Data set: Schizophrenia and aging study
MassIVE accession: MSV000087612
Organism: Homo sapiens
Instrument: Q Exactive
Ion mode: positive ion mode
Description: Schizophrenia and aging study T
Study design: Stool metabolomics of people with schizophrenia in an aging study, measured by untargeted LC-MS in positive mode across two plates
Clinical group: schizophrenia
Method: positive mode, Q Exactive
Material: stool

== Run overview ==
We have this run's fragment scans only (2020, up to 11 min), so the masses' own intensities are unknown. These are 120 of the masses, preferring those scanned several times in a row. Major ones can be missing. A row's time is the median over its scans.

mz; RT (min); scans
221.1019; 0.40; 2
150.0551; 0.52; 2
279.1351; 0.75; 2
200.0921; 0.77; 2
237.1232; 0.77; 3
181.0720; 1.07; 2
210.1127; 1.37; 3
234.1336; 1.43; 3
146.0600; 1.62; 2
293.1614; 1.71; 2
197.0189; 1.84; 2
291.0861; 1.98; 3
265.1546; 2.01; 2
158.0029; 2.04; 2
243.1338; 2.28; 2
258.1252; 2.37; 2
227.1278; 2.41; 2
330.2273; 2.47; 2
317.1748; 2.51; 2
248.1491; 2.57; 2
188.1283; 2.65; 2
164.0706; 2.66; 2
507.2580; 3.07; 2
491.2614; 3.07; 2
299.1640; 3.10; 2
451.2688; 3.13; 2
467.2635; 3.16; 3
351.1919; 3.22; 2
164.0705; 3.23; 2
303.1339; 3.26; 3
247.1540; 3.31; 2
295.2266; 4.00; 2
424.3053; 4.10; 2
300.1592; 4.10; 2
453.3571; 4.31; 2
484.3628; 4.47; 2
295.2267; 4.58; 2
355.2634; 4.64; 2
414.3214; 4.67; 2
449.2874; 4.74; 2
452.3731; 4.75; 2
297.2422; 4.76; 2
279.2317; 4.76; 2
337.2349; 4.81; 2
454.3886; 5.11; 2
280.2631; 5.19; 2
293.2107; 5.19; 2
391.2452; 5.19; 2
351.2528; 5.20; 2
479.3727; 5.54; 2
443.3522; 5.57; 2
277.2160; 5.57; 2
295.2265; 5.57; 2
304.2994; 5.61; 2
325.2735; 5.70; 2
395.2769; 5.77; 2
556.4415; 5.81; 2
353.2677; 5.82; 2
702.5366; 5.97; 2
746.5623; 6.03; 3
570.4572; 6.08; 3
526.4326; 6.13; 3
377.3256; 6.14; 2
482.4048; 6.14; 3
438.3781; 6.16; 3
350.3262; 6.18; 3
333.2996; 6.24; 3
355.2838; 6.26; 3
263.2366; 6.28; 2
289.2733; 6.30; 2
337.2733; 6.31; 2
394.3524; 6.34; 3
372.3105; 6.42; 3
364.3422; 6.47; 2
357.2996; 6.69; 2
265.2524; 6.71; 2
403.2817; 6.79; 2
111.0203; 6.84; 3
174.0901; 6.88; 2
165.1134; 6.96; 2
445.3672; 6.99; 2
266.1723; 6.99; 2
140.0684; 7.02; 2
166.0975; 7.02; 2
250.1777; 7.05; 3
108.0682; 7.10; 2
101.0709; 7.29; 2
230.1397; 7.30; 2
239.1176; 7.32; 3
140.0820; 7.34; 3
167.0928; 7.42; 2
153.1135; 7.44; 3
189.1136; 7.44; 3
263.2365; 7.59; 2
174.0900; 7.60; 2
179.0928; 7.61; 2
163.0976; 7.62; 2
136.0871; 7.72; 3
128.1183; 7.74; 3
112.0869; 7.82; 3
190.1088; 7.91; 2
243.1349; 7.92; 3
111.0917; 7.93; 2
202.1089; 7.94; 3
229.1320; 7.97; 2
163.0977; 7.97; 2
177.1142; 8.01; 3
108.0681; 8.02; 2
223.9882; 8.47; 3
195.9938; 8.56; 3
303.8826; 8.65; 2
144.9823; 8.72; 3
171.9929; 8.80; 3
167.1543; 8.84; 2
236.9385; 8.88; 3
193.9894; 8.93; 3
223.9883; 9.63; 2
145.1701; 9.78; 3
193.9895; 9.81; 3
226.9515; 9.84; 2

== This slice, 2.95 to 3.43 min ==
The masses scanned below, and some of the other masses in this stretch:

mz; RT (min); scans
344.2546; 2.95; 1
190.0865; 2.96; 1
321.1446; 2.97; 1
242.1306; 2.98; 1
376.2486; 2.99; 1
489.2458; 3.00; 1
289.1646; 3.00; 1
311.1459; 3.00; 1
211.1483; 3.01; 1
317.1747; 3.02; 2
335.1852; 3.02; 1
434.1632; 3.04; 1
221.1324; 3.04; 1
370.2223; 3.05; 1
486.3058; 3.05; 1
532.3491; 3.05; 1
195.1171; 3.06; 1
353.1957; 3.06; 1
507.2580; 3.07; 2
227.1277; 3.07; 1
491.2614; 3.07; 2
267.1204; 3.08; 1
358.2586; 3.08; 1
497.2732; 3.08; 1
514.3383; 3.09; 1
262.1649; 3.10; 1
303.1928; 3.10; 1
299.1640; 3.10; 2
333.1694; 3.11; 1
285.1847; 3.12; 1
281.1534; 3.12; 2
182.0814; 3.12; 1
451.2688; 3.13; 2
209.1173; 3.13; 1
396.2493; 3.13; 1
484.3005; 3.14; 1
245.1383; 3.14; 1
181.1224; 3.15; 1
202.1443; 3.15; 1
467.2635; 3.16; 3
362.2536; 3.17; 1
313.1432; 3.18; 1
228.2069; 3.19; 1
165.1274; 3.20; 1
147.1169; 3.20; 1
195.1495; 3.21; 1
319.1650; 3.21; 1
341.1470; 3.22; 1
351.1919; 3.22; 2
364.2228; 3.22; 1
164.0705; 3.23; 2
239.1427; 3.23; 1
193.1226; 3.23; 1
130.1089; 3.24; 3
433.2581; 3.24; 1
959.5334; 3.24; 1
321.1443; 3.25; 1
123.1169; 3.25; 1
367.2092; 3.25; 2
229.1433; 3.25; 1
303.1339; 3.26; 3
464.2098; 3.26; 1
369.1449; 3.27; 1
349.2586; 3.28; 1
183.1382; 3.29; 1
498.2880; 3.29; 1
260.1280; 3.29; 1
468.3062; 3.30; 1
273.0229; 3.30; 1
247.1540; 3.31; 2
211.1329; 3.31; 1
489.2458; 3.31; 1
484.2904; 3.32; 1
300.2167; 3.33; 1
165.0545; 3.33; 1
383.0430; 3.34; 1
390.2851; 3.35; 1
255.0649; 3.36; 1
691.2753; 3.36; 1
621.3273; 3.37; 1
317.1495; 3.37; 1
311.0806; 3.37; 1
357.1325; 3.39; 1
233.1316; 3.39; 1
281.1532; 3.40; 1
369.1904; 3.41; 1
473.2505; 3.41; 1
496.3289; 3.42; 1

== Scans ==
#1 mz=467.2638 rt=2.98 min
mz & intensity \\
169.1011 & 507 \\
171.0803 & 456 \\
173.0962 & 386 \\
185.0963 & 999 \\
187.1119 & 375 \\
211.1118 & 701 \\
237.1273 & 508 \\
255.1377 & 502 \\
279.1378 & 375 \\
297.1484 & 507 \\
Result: Ion formula probably C25H39O8+. Confidence 0.85.
Fragment ions: 169.1011 C13H13+; 171.0803 C12H11O+; 173.0962 C12H13O+; 185.0963 C13H13O+; 187.1119 C13H15O+; 211.1118 C15H15O+; 237.1273 C17H17O+; 255.1377 C17H19O2+
Possible structures for C25H38O8 [M+H]+ (probability): 0.21 COCC(C)(COC)C(=O)OC1CC(O)C=C2C=CC(C)C(CCC3CC(O)CC(=O)O3)C21; 0.04 COC(=O)C(C)(C)C(=O)OC1CC(C)C=C2C=CC(C)C(CCC(O)CC(O)CC(=O)O)C21; 0.03 CCC(C)(C)C(=O)OC1CC(C(=O)O)C=C2C=CC(C)C(CCC(O)CC(O)CC(=O)O)C21; 0.72 none of these

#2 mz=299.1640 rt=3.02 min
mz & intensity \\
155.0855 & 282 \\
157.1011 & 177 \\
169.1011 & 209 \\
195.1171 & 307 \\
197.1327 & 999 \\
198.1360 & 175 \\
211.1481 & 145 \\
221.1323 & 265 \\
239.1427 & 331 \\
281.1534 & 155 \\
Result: The ion is C19H23O3+. Confidence 1.00.
Fragment ions: 155.0855 C12H11+; 157.1011 C12H13+; 169.1011 C13H13+; 195.1171 C15H15+; 197.1327 C15H17+; 211.1481 C16H19+; 221.1323 C17H17+; 239.1427 C17H19O+; 281.1534 C19H21O2+

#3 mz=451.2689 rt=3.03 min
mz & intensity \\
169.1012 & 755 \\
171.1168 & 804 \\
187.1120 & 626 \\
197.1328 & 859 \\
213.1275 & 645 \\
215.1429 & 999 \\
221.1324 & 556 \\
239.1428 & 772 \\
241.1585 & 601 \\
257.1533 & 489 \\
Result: C25H39O7+; most likely C25H38O7 as [M+H]+. No structure assigned. Confidence 0.81.
Fragment ions: 169.1012 C13H13+; 171.1168 C13H15+; 187.1120 C13H15O+; 197.1328 C15H17+; 213.1275 C15H17O+; 215.1429 C15H19O+; 221.1324 C17H17+; 239.1428 C17H19O+; 241.1585 C17H21O+; 257.1533 C17H21O2+

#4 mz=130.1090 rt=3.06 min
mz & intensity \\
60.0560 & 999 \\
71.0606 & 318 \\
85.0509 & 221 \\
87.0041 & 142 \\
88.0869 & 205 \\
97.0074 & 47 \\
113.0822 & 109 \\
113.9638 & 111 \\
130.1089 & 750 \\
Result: C4H12N5+; most likely C4H11N5 as [M+H]+. No structure assigned. Confidence 1.00. Likely class: Organonitrogen compounds.
Fragment ions: 71.0606 C3H7N2+; 88.0869 C3H10N3+; 113.0822 C4H9N4+; 130.1089 C4H12N5+ precursor

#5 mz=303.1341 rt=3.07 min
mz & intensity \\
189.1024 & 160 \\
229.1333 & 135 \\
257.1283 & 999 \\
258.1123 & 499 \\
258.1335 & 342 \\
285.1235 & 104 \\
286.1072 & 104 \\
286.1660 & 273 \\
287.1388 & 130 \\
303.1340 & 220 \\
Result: C16H19N2O4+; most likely C16H18N2O4 as [M+H]+. No structure assigned. A better scan would help confirm this. Confidence 0.73.
Fragment ions: 189.1024 C11H13N2O+; 229.1333 C14H17N2O+; 257.1283 C15H17N2O2+; 258.1123 C15H16NO3+; 285.1235 C16H17N2O3+; 286.1072 C16H16NO4+; 303.1340 C16H19N2O4+ precursor

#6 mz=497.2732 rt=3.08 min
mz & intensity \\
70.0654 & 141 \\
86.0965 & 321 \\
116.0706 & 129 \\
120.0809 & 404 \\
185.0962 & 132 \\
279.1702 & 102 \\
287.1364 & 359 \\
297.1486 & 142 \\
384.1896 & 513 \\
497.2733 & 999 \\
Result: Ion formula probably C25H38N4NaO5+. Confidence 0.69.
Fragment ions: 70.0654 C4H8N+; 86.0965 C5H12N+; 116.0706 C5H10NO2+; 120.0809 C8H10N+; 185.0962 C13H13O+; 279.1702 C15H23N2O3+; 287.1364 C14H20N2NaO3+; 297.1486 C19H21O3+; 384.1896 C19H27N3NaO4+; 497.2733 C25H38N4NaO5+ precursor

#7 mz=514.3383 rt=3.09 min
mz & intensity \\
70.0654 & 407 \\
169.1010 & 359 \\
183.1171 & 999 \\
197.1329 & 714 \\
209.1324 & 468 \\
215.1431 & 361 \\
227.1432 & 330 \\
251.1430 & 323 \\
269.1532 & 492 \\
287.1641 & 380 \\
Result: By mass alone: 169.1010 C13H13+, 70.0654 C4H8N+.

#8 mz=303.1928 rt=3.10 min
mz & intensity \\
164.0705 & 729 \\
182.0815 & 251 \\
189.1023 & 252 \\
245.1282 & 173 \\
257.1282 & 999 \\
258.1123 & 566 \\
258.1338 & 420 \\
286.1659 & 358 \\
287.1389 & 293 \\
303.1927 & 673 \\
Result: Precursor loses NH3 to 286.1659.

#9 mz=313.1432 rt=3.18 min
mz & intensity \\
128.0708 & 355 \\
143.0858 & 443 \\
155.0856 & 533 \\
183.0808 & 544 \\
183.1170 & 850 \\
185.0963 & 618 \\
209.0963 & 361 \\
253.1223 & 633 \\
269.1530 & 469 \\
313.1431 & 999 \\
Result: Precursor loses CO2 to 269.1530, C2H4O2 to 253.1223. By mass alone: 155.0856 C12H11+, 143.0858 C11H11+, 128.0708 C6H10NO2+.

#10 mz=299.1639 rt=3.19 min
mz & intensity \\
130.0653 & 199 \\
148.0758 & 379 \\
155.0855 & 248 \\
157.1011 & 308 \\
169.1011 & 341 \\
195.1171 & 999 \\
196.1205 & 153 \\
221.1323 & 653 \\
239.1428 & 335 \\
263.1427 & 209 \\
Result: [M+H]+ of C19H22O3; a weak lead is Cc1ccc2c(CCC3CC(O)CC(=O)O3)c(C)ccc2c1 or something close to it. Confidence 0.51.
Fragment ions: 155.0855 C12H11+; 157.1011 C12H13+; 169.1011 C13H13+; 195.1171 C15H15+; 221.1323 C17H17+; 239.1428 C17H19O+; 263.1427 C19H19O+
Possible structures for C19H22O3 [M+H]+ (probability): 0.42 Cc1ccc2c(CCC3CC(O)CC(=O)O3)c(C)ccc2c1; 0.58 none of these

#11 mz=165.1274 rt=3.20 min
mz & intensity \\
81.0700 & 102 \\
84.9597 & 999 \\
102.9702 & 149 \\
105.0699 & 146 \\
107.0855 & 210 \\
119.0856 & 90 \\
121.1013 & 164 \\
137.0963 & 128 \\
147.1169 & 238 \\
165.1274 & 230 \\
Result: The ion is C11H17O+. May be an in-source fragment.

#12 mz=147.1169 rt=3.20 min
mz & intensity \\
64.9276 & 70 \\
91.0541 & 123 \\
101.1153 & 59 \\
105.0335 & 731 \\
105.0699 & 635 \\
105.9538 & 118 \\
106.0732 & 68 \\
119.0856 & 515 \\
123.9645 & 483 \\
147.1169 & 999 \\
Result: The ion is C11H15+.

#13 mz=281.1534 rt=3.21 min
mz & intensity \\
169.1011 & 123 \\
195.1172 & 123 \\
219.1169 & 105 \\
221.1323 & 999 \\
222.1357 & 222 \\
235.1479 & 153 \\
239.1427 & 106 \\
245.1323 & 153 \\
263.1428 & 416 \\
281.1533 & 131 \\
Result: Elutes with scan 10, and the two masses fit one molecule, C19H22O3, as [M+H]+ there and [M+H-H2O]+ here. That would make the ion C19H21O2+.
Fragment ions: 169.1011 C13H13+; 195.1172 C15H15+; 219.1169 C17H15+; 221.1323 C17H17+; 235.1479 C18H19+; 239.1427 C17H19O+; 245.1323 C19H17+; 263.1428 C19H19O+; 281.1533 C19H21O2+ precursor

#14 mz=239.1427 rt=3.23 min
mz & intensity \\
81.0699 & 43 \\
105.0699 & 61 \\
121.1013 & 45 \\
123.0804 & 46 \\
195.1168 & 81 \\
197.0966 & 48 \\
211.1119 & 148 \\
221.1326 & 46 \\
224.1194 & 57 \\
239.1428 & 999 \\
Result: Ion formula probably C17H19O+. Confidence 0.72.
Fragment ions: 81.0699 C6H9+; 105.0699 C8H9+; 121.1013 C9H13+; 123.0804 C8H11O+; 195.1168 C15H15+; 197.0966 C14H13O+; 211.1119 C15H15O+; 221.1326 C17H17+; 224.1194 C16H16O+•; 239.1428 C17H19O+ precursor

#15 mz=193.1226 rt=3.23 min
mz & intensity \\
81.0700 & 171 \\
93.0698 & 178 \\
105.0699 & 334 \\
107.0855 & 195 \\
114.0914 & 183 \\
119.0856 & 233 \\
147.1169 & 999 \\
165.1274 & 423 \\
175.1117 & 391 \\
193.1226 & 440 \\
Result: The ion is C12H17O2+. May be an in-source fragment. Confidence 1.00.
Fragment ions: 81.0700 C6H9+; 93.0698 C7H9+; 105.0699 C8H9+; 107.0855 C8H11+; 119.0856 C9H11+; 147.1169 C11H15+; 165.1274 C11H17O+; 175.1117 C12H15O+; 193.1226 C12H17O2+ precursor

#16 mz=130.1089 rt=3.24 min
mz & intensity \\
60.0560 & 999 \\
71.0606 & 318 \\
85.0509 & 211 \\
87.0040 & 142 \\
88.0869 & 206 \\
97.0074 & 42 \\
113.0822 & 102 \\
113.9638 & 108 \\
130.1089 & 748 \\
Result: C4H12N5+; most likely C4H11N5 as [M+H]+. No structure assigned. Confidence 1.00.
Fragment ions: 71.0606 C3H7N2+; 88.0869 C3H10N3+; 113.0822 C4H9N4+; 130.1089 C4H12N5+ precursor

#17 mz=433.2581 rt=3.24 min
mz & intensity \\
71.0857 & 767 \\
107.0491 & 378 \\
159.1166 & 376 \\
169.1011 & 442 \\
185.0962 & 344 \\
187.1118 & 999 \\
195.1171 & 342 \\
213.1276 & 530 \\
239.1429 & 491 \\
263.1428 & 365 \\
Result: By mass alone: 169.1011 C13H13+, 159.1166 C12H15+, 107.0491 C7H7O+, 71.0857 C5H11+.

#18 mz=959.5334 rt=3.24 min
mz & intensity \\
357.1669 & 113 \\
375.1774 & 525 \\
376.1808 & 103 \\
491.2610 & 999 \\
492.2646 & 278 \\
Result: Ion formula probably C50H80NaO16+. Confidence 0.77.
Fragment ions: 357.1669 C19H26NaO5+; 375.1774 C19H28NaO6+; 491.2610 C25H40NaO8+

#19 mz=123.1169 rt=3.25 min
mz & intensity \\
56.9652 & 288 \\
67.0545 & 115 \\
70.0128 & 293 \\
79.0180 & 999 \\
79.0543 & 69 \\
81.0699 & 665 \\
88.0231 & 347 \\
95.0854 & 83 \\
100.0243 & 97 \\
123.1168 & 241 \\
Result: Ion formula probably C9H15+. May be an in-source fragment.

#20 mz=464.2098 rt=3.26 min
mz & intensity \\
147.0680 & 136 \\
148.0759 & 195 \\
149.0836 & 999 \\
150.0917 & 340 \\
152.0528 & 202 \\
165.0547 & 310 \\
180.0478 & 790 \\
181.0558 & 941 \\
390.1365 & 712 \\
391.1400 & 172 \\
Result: Candidate ion formulas, none certain: C24H34NO6S+, score 0.87. Top candidate: [M+H]+ of C24H33NO6S. Assuming C24H34NO6S+: fragments: 390.1365 C20H24NO5S+, 180.0478 C9H10NOS+, 165.0547 C9H9O3+, 152.0528 C8H10NS+, 150.0917 C9H12NO+, 148.0759 C9H10NO+.

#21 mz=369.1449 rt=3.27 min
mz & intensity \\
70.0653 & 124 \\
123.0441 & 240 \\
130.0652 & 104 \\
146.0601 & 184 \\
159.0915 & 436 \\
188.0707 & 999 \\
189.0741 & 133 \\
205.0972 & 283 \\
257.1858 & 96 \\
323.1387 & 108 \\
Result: C20H21N2O5+; most likely C20H20N2O5 as [M+H]+. No structure assigned. Confidence 0.96. Likely class: Carboxylic acids and derivatives.
Fragment ions: 70.0653 C4H8N+; 123.0441 C7H7O2+; 130.0652 C9H8N+; 146.0601 C9H8NO+; 159.0915 C10H11N2+; 188.0707 C11H10NO2+; 205.0972 C11H13N2O2+; 323.1387 C19H19N2O3+
Possible structures for C20H20N2O5 [M+H]+ (probability): 0.20 O=C(CCc1ccc(O)c(O)c1)NC(Cc1c[nH]c2ccccc12)C(=O)O (in silico); 0.80 none of these

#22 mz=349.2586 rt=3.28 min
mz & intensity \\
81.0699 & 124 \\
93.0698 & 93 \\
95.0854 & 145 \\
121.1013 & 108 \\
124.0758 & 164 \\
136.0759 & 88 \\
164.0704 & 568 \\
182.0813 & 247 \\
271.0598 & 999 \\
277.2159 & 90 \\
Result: By mass alone: 136.0759 C8H10NO+, 124.0758 C7H10NO+, 121.1013 C9H13+, 95.0854 C7H11+, 93.0698 C7H9+, 81.0699 C6H9+.

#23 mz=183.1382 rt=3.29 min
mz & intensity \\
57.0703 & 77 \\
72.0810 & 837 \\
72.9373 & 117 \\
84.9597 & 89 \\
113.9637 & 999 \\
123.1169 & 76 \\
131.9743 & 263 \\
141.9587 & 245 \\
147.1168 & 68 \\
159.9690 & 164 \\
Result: Ion formula probably C11H19O2+. The call may need more than this one scan. Some main peaks are unassigned, so the spectrum may be mixed.

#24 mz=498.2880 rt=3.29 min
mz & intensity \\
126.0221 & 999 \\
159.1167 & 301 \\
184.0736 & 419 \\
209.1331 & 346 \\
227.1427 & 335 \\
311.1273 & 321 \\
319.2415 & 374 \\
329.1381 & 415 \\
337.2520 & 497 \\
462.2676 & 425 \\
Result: The ion is best explained as C26H44NO6S+.
Fragment ions: 126.0221 C2H8NO3S+; 159.1167 C12H15+; 209.1331 C16H17+; 227.1427 C16H19O+; 319.2415 C24H31+; 337.2520 C24H33O+; 462.2676 C26H40NO4S+

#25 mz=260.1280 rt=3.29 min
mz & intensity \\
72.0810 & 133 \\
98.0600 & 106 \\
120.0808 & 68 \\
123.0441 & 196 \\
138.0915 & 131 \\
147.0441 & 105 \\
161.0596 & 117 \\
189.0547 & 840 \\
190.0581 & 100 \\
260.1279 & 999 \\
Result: Level 3: related to the [M+H]+ ion of Piperyline, O=C(C=CC=Cc1ccc2c(c1)OCO2)N1CCCC1, with -C (-12.0000 Da). 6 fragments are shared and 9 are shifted. That gives C15H17NO3 ([M+H]+). The scaffold is a hypothesis.
Fragment ions: 98.0600 C5H8NO+; 123.0441 C7H7O2+; 147.0441 C9H7O2+; 161.0596 C10H9O2+; 189.0547 C11H9O3+; 260.1279 C15H18NO3+ precursor

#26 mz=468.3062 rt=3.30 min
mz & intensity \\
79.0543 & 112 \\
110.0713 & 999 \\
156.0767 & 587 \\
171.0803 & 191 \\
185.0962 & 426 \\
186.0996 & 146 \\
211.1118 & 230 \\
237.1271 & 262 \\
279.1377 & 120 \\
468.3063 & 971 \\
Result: Ion formula probably C24H42N3O6+. Confidence 0.55.
Fragment ions: 79.0543 C6H7+; 110.0713 C5H8N3+; 156.0767 C6H10N3O2+; 171.0803 C12H11O+; 185.0962 C13H13O+; 211.1118 C15H15O+; 237.1271 C17H17O+; 468.3063 C24H42N3O6+ precursor
Possible structures for C24H41N3O6 [M+H]+ (probability): 0.11 CCCCCCCCC1OOC(CCCCCCCC(=O)NC(Cc2cnc[nH]2)C(=O)O)O1 (in silico); 0.89 none of these

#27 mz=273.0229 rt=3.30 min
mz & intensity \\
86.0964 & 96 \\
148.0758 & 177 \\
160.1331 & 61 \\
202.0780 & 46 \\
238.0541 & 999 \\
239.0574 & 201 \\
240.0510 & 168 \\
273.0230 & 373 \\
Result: Ion formula probably C16H11Cl2+. Confidence 0.66.
Fragment ions: 238.0541 C16H11Cl+•; 273.0230 C16H11Cl2+ precursor

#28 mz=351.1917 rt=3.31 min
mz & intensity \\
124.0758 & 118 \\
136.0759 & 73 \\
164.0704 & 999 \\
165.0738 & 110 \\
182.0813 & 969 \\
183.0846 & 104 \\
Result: Ion formula probably C18H27N2O5+. This ion alone may not settle the call. Confidence 0.51.
Fragment ions: 124.0758 C7H10NO+; 136.0759 C8H10NO+; 164.0704 C9H10NO2+; 182.0813 C9H12NO3+

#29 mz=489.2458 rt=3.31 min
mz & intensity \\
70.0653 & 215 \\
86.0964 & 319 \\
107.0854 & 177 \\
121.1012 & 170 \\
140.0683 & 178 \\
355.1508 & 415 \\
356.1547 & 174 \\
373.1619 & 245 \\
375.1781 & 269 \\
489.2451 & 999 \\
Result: By mass alone: 121.1012 C9H13+, 107.0854 C8H11+, 86.0964 C5H12N+, 70.0653 C4H8N+.

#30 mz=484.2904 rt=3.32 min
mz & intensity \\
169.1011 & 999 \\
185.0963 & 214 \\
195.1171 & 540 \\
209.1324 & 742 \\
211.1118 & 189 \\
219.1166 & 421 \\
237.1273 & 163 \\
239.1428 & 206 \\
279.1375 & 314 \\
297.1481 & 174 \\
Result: C25H42NO8+; most likely C25H38O8 as [M+NH4]+. No structure assigned. Confidence 0.70.
Fragment ions: 169.1011 C13H13+; 185.0963 C13H13O+; 195.1171 C15H15+; 209.1324 C16H17+; 211.1118 C15H15O+; 219.1166 C17H15+; 237.1273 C17H17O+; 239.1428 C17H19O+

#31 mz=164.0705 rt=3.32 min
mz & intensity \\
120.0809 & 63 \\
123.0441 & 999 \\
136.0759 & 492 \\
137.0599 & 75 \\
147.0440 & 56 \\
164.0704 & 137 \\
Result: The ion is C9H10NO2+. A better scan would help confirm this. Confidence 0.98.
Fragment ions: 120.0809 C8H10N+; 123.0441 C7H7O2+; 136.0759 C8H10NO+; 137.0599 C8H9O2+; 147.0440 C9H7O2+; 164.0704 C9H10NO2+ precursor

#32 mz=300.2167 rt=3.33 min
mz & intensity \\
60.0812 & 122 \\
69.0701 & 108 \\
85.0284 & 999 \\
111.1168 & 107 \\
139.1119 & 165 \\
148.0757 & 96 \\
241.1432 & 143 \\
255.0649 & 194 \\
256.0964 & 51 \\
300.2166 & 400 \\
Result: Level 3: CAR 9:1 | C16H29NO4 | [M+H]+. The chain is known only by its carbons and double bonds.
Fragment ions: 60.0812 C3H10N+; 69.0701 C5H9+; 85.0284 C4H5O2+; 111.1168 C8H15+; 139.1119 C9H15O+; 148.0757 C9H10NO+; 241.1432 C13H21O4+; 300.2166 C16H30NO4+ precursor

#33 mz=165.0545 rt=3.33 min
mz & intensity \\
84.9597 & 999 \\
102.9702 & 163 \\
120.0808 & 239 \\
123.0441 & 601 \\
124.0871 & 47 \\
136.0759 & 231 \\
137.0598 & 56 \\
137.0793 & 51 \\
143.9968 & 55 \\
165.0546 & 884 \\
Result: Precursor loses C2H2O to 123.0441. By mass alone: 137.0598 C8H9O2+, 123.0441 C7H7O2+.

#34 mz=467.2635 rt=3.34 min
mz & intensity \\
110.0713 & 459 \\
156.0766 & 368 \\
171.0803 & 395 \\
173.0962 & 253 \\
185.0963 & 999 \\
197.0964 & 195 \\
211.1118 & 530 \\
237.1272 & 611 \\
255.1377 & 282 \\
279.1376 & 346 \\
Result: C25H39O8+; most likely C25H38O8 as [M+H]+. No structure assigned. Confidence 0.93.
Fragment ions: 171.0803 C12H11O+; 173.0962 C12H13O+; 185.0963 C13H13O+; 197.0964 C14H13O+; 211.1118 C15H15O+; 237.1272 C17H17O+; 255.1377 C17H19O2+

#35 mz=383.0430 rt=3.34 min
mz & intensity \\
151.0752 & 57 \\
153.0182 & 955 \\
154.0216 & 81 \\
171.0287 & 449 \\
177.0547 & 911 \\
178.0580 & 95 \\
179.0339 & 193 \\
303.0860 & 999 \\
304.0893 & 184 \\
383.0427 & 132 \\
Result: C16H15O9S+; most likely C16H14O9S as [M+H]+. No structure assigned. Confidence 0.98.
Fragment ions: 151.0752 C9H11O2+; 153.0182 C7H5O4+; 171.0287 C7H7O5+; 177.0547 C10H9O3+; 179.0339 C9H7O4+; 303.0860 C16H15O6+; 383.0427 C16H15O9S+ precursor
Possible structures for C16H14O9S [M+H]+ (probability): 0.08 hesperetin 3'-O-sulfate, COc1ccc(C2CC(=O)c3c(O)cc(O)cc3O2)cc1OS(=O)(=O)O; 0.03 Hesperetin 5-sulfate, COc1ccc(C2CC(=O)c3c(cc(O)cc3OS(=O)(=O)O)O2)cc1O; 0.03 COc1ccc(C=CC(=O)c2c(O)cc(O)cc2O)cc1OS(=O)(=O)O; 0.86 none of these

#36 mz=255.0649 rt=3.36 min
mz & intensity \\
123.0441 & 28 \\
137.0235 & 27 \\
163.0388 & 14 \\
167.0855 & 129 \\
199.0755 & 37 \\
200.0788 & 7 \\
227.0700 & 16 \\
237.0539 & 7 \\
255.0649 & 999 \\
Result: The ion is C15H11O4+. Confidence 1.00.
Fragment ions: 123.0441 C7H7O2+; 137.0235 C7H5O3+; 163.0388 C9H7O3+; 167.0855 C13H11+; 199.0755 C13H11O2+; 227.0700 C14H11O3+; 237.0539 C15H9O3+; 255.0649 C15H11O4+ precursor

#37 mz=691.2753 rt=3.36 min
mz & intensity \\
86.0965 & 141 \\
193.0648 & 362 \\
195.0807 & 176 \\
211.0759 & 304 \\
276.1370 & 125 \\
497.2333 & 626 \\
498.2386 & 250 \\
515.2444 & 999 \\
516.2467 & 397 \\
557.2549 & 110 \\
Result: Likely Telmisartan O-acyl-glucuronide, CCCc1nc2c(C)cc(-c3nc4ccccc4n3C)cc2n1Cc1ccc(-c2ccccc2C(=O)OC2OC(C(=O)O)C(O)C(O)C2O)cc1 or a close isomer (C39H38N4O8, [M+H]+). Confidence 0.74.
Fragment ions: 86.0965 C5H12N+; 193.0648 C14H9O+; 195.0807 C14H11O+; 211.0759 C14H11O2+; 276.1370 C17H16N4+•; 515.2444 C33H31N4O2+
Possible structures for C39H38N4O8 [M+H]+ (probability): 0.45 Telmisartan O-acyl-glucuronide, CCCc1nc2c(C)cc(-c3nc4ccccc4n3C)cc2n1Cc1ccc(-c2ccccc2C(=O)OC2OC(C(=O)O)C(O)C(O)C2O)cc1; 0.06 CCCc1nc2cc(-c3nc4ccccc4n3C)cc(C)c2n1Cc1ccc(-c2ccccc2C(=O)OC2OC(C(=O)O)C(O)C(O)C2O)cc1 (in silico); 0.49 none of these

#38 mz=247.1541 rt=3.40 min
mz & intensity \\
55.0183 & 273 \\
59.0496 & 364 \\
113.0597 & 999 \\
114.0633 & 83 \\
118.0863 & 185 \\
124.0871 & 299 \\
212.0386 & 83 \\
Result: C12H23O5+; most likely C12H22O5 as [M+H]+. No structure assigned. Confidence 0.95.
Fragment ions: 55.0183 C3H3O+; 59.0496 C3H7O+; 113.0597 C6H9O2+

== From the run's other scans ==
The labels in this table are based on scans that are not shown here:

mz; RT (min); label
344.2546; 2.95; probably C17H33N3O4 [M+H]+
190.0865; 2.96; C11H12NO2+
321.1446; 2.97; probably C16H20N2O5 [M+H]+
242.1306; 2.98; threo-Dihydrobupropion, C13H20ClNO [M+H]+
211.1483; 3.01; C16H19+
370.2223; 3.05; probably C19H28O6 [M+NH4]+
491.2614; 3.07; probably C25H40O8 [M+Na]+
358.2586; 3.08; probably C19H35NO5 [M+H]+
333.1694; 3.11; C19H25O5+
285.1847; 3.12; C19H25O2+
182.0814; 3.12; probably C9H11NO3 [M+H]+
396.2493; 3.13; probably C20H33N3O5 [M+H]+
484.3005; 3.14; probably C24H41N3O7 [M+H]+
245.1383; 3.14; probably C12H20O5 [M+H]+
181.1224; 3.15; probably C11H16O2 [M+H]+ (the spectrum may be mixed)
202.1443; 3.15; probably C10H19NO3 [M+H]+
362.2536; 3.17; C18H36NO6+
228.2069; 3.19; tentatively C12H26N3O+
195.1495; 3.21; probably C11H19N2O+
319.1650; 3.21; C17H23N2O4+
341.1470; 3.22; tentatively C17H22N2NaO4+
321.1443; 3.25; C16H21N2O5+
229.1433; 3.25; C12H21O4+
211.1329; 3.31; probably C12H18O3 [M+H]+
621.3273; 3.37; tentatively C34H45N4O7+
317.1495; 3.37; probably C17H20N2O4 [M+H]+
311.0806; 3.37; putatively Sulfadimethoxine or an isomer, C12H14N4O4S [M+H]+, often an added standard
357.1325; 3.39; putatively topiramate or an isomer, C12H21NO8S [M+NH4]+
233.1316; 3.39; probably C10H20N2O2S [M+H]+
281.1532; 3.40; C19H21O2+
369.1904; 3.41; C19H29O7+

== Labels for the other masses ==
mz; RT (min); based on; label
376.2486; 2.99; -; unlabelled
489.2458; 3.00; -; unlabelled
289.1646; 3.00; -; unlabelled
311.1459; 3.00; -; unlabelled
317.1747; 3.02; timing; probably [M+H-2H2O]+ of the molecule that gives 370.2223 (C19H28O6)
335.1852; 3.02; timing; probably [M+H-H2O]+ of the molecule that gives 370.2223 (C19H28O6)
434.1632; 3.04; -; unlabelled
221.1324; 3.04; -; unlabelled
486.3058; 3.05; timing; probably [M+NH4]+ of the molecule that gives 491.2614 (C25H40O8)
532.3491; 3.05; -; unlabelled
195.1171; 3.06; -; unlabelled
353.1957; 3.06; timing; probably [M+H]+ of the molecule that gives 370.2223 (C19H28O6)
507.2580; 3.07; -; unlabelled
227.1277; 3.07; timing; probably [M+H-H2O]+ of the molecule that gives 245.1383 (C12H20O5)
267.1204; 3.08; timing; probably [M+Na]+ of the molecule that gives 245.1383 (C12H20O5)
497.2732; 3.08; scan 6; tentatively C25H38N4NaO5+
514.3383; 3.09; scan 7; unlabelled
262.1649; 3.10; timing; probably [M+NH4]+ of the molecule that gives 245.1383 (C12H20O5)
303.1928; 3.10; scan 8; unlabelled
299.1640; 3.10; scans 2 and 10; tentatively Cc1ccc2c(CCC3CC(O)CC(=O)O3)c(C)ccc2c1 or an isomer, C19H22O3 [M+H]+
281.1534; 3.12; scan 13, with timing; probably [M+H-H2O]+ of the molecule that gives 299.1640 (tentatively Cc1ccc2c(CCC3CC(O)CC(=O)O3)c(C)ccc2c1 or an isomer)
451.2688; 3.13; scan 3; probably C25H38O7 [M+H]+
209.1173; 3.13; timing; probably [M+H-2H2O]+ of the molecule that gives 245.1383 (C12H20O5)
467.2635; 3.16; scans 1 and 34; probably C25H38O8 [M+H]+
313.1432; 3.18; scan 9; unlabelled
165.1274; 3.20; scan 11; probably C11H17O+
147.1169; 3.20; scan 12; probably C11H15+
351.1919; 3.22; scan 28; tentatively C18H27N2O5+
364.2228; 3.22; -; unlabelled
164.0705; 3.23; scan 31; probably C9H10NO2+
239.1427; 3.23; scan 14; tentatively C17H19O+
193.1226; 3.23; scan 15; C12H17O2+
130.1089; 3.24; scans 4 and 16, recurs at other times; probably C4H11N5 [M+H]+ (perhaps background, or a peak's tail)
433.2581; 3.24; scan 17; unlabelled
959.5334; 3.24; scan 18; tentatively C50H80NaO16+
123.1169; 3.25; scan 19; tentatively C9H15+
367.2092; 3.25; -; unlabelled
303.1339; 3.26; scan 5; probably C16H18N2O4 [M+H]+
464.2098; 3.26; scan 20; unlabelled
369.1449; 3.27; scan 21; probably C20H20N2O5 [M+H]+
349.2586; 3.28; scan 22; unlabelled
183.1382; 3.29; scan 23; tentatively C11H19O2+ (the spectrum may be mixed)
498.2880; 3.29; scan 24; C26H44NO6S+
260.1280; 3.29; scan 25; probably C15H17NO3 [M+H]+
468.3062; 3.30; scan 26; tentatively C24H42N3O6+
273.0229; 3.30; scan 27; tentatively C16H11Cl2+
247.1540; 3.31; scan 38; probably C12H22O5 [M+H]+
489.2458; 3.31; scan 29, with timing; probably [M+Na]+ of the molecule that gives 484.2904 (C25H38O8)
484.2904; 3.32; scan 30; probably C25H38O8 [M+NH4]+
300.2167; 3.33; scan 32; CAR 9:1, C16H29NO4 [M+H]+
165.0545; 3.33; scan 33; unlabelled
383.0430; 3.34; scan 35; probably C16H14O9S [M+H]+
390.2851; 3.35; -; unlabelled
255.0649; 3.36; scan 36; C15H11O4+
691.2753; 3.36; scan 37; likely Telmisartan O-acyl-glucuronide or an isomer, C39H38N4O8 [M+H]+
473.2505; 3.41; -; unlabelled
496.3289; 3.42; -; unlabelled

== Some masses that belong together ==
- At 3.05 min, 4 masses probably come from one molecule, C19H28O6: 370.2223 [M+NH4]+, 353.1957 [M+H]+, 335.1852 [M+H-H2O]+ and 317.1747 [M+H-2H2O]+.
- At 3.07 min, 2 masses probably come from one molecule, C25H40O8: 491.2614 [M+Na]+ and 486.3058 [M+NH4]+.
- At 3.10 min, 2 masses probably come from one molecule, tentatively Cc1ccc2c(CCC3CC(O)CC(=O)O3)c(C)ccc2c1 or an isomer (C19H22O3): 299.1640 [M+H]+ and 281.1534 [M+H-H2O]+.
- At 3.14 min, 5 masses probably come from one molecule, C12H20O5: 245.1383 [M+H]+, 267.1204 [M+Na]+, 262.1649 [M+NH4]+, 227.1277 [M+H-H2O]+ and 209.1173 [M+H-2H2O]+.
- At 3.32 min, 2 masses probably come from one molecule, C25H38O8: 484.2904 [M+NH4]+ and 489.2458 [M+Na]+.